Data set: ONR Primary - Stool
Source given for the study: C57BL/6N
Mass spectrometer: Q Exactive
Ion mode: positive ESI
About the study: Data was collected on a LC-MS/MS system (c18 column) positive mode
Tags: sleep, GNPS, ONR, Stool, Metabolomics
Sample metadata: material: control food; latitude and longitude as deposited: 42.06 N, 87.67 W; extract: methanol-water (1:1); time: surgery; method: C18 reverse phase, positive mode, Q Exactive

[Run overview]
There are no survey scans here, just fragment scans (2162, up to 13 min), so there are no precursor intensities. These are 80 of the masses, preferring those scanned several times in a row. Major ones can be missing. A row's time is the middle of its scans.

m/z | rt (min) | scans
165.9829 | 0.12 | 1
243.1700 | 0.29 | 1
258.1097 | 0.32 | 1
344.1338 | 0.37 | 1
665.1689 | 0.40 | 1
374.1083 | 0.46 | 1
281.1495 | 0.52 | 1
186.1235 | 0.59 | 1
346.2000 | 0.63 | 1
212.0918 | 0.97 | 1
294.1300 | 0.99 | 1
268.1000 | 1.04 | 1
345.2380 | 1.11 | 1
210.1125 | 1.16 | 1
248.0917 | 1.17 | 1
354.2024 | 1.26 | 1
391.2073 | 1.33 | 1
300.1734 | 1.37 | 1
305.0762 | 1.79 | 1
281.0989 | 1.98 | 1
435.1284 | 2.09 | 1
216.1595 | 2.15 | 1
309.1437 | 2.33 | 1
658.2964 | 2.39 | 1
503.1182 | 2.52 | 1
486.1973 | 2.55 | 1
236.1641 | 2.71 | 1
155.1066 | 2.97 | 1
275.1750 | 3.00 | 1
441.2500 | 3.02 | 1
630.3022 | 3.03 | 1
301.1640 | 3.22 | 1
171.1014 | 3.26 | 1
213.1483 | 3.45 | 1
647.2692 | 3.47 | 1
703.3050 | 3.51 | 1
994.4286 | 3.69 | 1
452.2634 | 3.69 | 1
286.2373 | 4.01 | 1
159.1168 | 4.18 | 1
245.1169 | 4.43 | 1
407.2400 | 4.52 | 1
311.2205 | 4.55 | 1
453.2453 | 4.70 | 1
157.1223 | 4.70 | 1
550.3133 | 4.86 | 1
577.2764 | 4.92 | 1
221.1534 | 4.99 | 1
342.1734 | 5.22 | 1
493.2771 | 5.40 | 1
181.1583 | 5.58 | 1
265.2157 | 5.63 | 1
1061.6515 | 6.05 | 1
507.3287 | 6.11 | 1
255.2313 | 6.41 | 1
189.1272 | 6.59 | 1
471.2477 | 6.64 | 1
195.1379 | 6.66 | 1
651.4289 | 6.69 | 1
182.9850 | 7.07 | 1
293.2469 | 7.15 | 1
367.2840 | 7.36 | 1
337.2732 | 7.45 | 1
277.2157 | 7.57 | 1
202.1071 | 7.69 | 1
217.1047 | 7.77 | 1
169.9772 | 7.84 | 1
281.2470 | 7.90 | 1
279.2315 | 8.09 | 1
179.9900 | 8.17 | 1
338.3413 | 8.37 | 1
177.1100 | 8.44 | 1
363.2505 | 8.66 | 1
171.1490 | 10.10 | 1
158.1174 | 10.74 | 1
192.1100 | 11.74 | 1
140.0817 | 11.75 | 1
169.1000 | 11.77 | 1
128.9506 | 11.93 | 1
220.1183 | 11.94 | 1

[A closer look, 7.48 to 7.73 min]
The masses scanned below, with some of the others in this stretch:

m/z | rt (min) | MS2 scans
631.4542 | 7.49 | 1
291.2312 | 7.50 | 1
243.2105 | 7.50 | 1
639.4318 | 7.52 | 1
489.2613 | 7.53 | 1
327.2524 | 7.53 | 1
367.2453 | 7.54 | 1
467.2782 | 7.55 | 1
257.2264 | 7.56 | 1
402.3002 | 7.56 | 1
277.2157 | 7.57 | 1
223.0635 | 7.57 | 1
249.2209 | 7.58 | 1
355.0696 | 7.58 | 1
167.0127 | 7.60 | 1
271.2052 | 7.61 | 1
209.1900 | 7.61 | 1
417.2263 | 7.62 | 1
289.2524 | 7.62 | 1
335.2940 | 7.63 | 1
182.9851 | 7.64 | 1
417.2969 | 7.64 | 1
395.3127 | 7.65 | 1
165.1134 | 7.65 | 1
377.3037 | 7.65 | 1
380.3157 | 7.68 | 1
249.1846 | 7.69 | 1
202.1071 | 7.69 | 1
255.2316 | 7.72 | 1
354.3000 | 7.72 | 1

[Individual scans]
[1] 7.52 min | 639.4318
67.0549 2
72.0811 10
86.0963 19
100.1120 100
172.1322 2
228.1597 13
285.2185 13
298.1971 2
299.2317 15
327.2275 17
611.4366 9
C33H59N4O8+; most likely C33H58N4O8 as [M+H]+. No structure assigned. Likely class: Peptidomimetics.
Annotated peaks: 72.0811 C4H10N+; 86.0963 C5H12N+; 100.1120 C6H14N+; 228.1597 C12H22NO3+; 299.2317 C16H31N2O3+; 327.2275 C17H31N2O4+; 611.4366 C32H59N4O7+ loss of CO

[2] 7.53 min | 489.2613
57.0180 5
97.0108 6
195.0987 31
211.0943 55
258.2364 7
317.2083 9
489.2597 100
Ion formula probably C29H38NaO5+. This ion alone may not settle the call.
Annotated peaks: 195.0987 C9H16NaO3+; 211.0943 C9H16NaO4+; 317.2083 C18H30NaO3+; 489.2597 C29H38NaO5+ precursor

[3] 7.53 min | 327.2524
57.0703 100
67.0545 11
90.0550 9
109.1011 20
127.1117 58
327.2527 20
Ion formula probably C19H35O4+.
Annotated peaks: 57.0703 C4H9+; 67.0545 C5H7+; 109.1011 C8H13+; 127.1117 C8H15O+; 327.2527 C19H35O4+ precursor

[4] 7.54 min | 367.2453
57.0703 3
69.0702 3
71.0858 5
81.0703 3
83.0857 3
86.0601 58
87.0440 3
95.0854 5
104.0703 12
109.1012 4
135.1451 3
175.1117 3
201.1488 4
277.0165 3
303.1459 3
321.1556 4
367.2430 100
Low-mass fragments fit 109.1012 C8H13+, 104.0703 C4H10NO2+, 95.0854 C7H11+, 87.0440 C4H7O2+, 86.0601 C4H8NO+, 83.0857 C6H11+, 81.0703 C6H9+, 71.0858 C5H11+.

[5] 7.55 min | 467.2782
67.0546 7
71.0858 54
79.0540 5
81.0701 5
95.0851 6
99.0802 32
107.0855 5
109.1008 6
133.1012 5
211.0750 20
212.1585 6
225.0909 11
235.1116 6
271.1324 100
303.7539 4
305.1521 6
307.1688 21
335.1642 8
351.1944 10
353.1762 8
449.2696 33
Ion formula probably C29H39O5+.
Annotated peaks: 67.0546 C5H7+; 71.0858 C5H11+; 79.0540 C6H7+; 81.0701 C6H9+; 95.0851 C7H11+; 99.0802 C6H11O+; 107.0855 C8H11+; 109.1008 C8H13+; 133.1012 C10H13+; 211.0750 C14H11O2+; 225.0909 C15H13O2+; 235.1116 C17H15O+; 271.1324 C17H19O3+; 307.1688 C21H23O2+; 335.1642 C22H23O3+; 351.1944 C23H27O3+; 449.2696 C29H37O4+ loss of H2O

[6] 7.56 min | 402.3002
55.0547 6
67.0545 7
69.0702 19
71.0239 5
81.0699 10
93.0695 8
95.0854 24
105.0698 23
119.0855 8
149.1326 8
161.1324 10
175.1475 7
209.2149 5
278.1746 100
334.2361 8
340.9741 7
Ion formula probably C25H40NO3+.
Annotated peaks: 55.0547 C4H7+; 67.0545 C5H7+; 69.0702 C5H9+; 81.0699 C6H9+; 93.0695 C7H9+; 95.0854 C7H11+; 105.0698 C8H9+; 119.0855 C9H11+; 149.1326 C11H17+; 161.1324 C12H17+; 175.1475 C13H19+; 278.1746 C16H24NO3+; 334.2361 C20H32NO3+ loss of C5H8

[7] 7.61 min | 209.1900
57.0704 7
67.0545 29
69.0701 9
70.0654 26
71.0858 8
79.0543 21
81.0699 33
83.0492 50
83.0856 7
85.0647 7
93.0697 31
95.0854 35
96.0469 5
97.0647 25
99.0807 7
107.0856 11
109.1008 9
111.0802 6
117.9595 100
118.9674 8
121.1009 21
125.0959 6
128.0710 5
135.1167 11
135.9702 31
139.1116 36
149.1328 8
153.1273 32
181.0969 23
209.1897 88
Mass differences fit C4H8 to 153.1273. Low-mass fragments fit 153.1273 C10H17O+, 149.1328 C11H17+, 139.1116 C9H15O+, 135.1167 C10H15+, 125.0959 C8H13O+, 121.1009 C9H13+, 111.0802 C7H11O+, 109.1008 C8H13+, 107.0856 C8H11+, 99.0807 C6H11O+, 97.0647 C6H9O+, 95.0854 C7H11+, 93.0697 C7H9+, 85.0647 C5H9O+, 83.0856 C6H11+, 83.0492 C5H7O+, 81.0699 C6H9+, 79.0543 C6H7+, 71.0858 C5H11+, 69.0701 C5H9+, 67.0545 C5H7+, 57.0704 C4H9+.

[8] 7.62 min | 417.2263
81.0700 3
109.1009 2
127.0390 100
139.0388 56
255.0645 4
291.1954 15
Ion formula probably C24H33O6+.
Annotated peaks: 127.0390 C6H7O3+; 139.0388 C7H7O3+; 291.1954 C18H27O3+

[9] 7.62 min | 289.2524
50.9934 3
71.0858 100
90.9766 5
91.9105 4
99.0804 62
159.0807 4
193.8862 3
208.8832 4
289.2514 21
C20H33O+; most likely C20H32O as [M+H]+. No structure assigned.
Annotated peaks: 71.0858 C5H11+; 99.0804 C6H11O+; 289.2514 C20H33O+ precursor

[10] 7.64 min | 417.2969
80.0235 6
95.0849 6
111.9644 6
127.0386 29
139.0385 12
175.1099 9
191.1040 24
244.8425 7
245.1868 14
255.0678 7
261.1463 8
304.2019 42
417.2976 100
Composition C24H42NaO4+; not identified further. This ion alone may not settle the call.
Annotated peaks: 95.0849 C7H11+; 127.0386 C6H7O3+; 139.0385 C7H7O3+; 175.1099 C10H16NaO+; 191.1040 C10H16NaO2+; 245.1868 C15H26NaO+; 261.1463 C14H22NaO3+; 417.2976 C24H42NaO4+ precursor

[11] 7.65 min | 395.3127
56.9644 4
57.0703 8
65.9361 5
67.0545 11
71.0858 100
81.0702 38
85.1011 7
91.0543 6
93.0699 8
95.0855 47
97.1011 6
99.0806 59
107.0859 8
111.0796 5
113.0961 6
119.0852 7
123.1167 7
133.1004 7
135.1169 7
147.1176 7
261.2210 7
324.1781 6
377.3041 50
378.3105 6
Composition C24H43O4+; not identified further.
Annotated peaks: 57.0703 C4H9+; 67.0545 C5H7+; 71.0858 C5H11+; 81.0702 C6H9+; 85.1011 C6H13+; 91.0543 C7H7+; 93.0699 C7H9+; 95.0855 C7H11+; 97.1011 C7H13+; 99.0806 C6H11O+; 107.0859 C8H11+; 111.0796 C7H11O+; 113.0961 C7H13O+; 119.0852 C9H11+; 123.1167 C9H15+; 133.1004 C10H13+; 135.1169 C10H15+; 147.1176 C11H15+; 261.2210 C18H29O+; 377.3041 C24H41O3+ loss of H2O

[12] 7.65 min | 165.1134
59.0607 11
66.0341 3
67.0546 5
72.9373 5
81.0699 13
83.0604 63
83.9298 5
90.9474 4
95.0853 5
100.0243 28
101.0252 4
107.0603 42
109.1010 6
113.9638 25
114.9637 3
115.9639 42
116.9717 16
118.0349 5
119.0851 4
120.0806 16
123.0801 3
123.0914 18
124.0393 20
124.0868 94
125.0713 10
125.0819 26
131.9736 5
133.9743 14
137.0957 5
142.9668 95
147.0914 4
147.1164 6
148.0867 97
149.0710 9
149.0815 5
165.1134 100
Composition C8H13N4+; not identified further.
Annotated peaks: 59.0607 C2H7N2+; 67.0546 C5H7+ loss of C3H6N4; 81.0699 C6H9+ loss of C2H4N4; 83.0604 C4H7N2+ loss of C4H6N2; 107.0603 C6H7N2+ loss of C2H6N2; 123.0914 C7H11N2+ loss of CH2N2; 124.0868 C6H10N3+ loss of C2H3N; 125.0819 C5H9N4+ loss of C3H4; 148.0867 C8H10N3+ loss of NH3; 149.0815 C7H9N4+ loss of CH4; 165.1134 C8H13N4+ precursor

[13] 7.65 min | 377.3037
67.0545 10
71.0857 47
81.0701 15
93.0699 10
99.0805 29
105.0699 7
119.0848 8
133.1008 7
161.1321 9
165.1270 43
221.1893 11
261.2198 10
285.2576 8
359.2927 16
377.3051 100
Composition C24H41O3+; not identified further.
Annotated peaks: 67.0545 C5H7+; 71.0857 C5H11+; 81.0701 C6H9+; 93.0699 C7H9+; 99.0805 C6H11O+; 105.0699 C8H9+; 119.0848 C9H11+; 133.1008 C10H13+; 161.1321 C12H17+; 165.1270 C11H17O+; 221.1893 C15H25O+; 285.2576 C21H33+ loss of C3H8O3; 377.3051 C24H41O3+ precursor

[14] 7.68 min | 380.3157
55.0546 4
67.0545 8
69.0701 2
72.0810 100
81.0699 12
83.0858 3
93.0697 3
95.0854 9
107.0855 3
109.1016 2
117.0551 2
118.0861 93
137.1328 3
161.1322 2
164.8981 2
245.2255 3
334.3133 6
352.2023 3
C23H42NO3+; most likely C23H41NO3 as [M+H]+. No structure assigned.
Annotated peaks: 67.0545 C5H7+; 72.0810 C4H10N+; 81.0699 C6H9+; 95.0854 C7H11+; 118.0861 C5H12NO2+

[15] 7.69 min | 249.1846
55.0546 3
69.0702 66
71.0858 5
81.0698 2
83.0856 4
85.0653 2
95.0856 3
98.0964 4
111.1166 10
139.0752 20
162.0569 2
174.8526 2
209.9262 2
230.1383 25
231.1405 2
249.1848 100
C16H25O2+; most likely C16H24O2 as [M+H]+. No structure assigned.
Ranked candidates for C16H24O2 [M+H]+: 3-methoxy-2-methyl-5-(1,2,2-trimethylcyclopentyl)phenol, COc1cc(C2(C)CCCC2(C)C)cc(O)c1C, p=6%; COc1cc(C2(C)CCCC2(C)C)c(O)cc1C, p=4%; not listed, p=90%
Annotated peaks: 55.0546 C4H7+; 69.0702 C5H9+; 71.0858 C5H11+; 83.0856 C6H11+; 95.0856 C7H11+; 111.1166 C8H15+; 139.0752 C8H11O2+; 249.1848 C16H25O2+ precursor

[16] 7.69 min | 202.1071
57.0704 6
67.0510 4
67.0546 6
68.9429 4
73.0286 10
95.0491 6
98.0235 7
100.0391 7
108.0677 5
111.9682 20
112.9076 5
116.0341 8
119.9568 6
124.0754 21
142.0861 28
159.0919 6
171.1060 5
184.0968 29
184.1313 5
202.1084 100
Composition C9H16NO4+; not identified further.
Annotated peaks: 57.0704 C4H9+; 67.0546 C5H7+; 73.0286 C3H5O2+; 95.0491 C6H7O+; 98.0235 C4H4NO2+; 100.0391 C4H6NO2+; 116.0341 C4H6NO3+ loss of C5H10O; 124.0754 C7H10NO+ loss of C2H6O3; 142.0861 C7H12NO2+ loss of C2H4O2; 184.0968 C9H14NO3+ loss of H2O; 202.1084 C9H16NO4+ precursor

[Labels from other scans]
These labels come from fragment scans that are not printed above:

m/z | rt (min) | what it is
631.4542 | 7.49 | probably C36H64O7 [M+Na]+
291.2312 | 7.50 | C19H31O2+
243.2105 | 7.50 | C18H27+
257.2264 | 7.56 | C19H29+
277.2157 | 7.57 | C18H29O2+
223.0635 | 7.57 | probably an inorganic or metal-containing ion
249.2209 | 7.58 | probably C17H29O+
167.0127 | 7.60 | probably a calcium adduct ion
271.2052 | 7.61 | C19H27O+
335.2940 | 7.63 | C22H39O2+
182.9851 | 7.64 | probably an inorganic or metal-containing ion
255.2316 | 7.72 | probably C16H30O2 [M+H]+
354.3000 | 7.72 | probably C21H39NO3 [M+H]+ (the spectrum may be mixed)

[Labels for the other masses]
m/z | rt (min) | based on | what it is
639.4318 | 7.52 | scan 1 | probably C33H58N4O8 [M+H]+
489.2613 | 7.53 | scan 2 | tentatively C29H38NaO5+
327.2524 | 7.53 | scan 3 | tentatively C19H35O4+
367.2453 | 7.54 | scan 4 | unknown
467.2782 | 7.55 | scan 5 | tentatively C29H39O5+
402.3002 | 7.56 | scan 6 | tentatively C25H40NO3+
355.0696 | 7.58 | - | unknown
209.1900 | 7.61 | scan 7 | unknown
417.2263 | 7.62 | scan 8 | tentatively C24H33O6+
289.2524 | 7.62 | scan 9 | probably C20H32O [M+H]+
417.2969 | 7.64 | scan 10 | probably C24H42NaO4+
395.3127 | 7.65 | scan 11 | C24H43O4+
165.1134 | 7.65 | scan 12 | C8H13N4+
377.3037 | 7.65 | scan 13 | C24H41O3+
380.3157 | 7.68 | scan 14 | probably C23H41NO3 [M+H]+
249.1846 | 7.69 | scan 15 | probably C16H24O2 [M+H]+
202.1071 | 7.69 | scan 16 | C9H16NO4+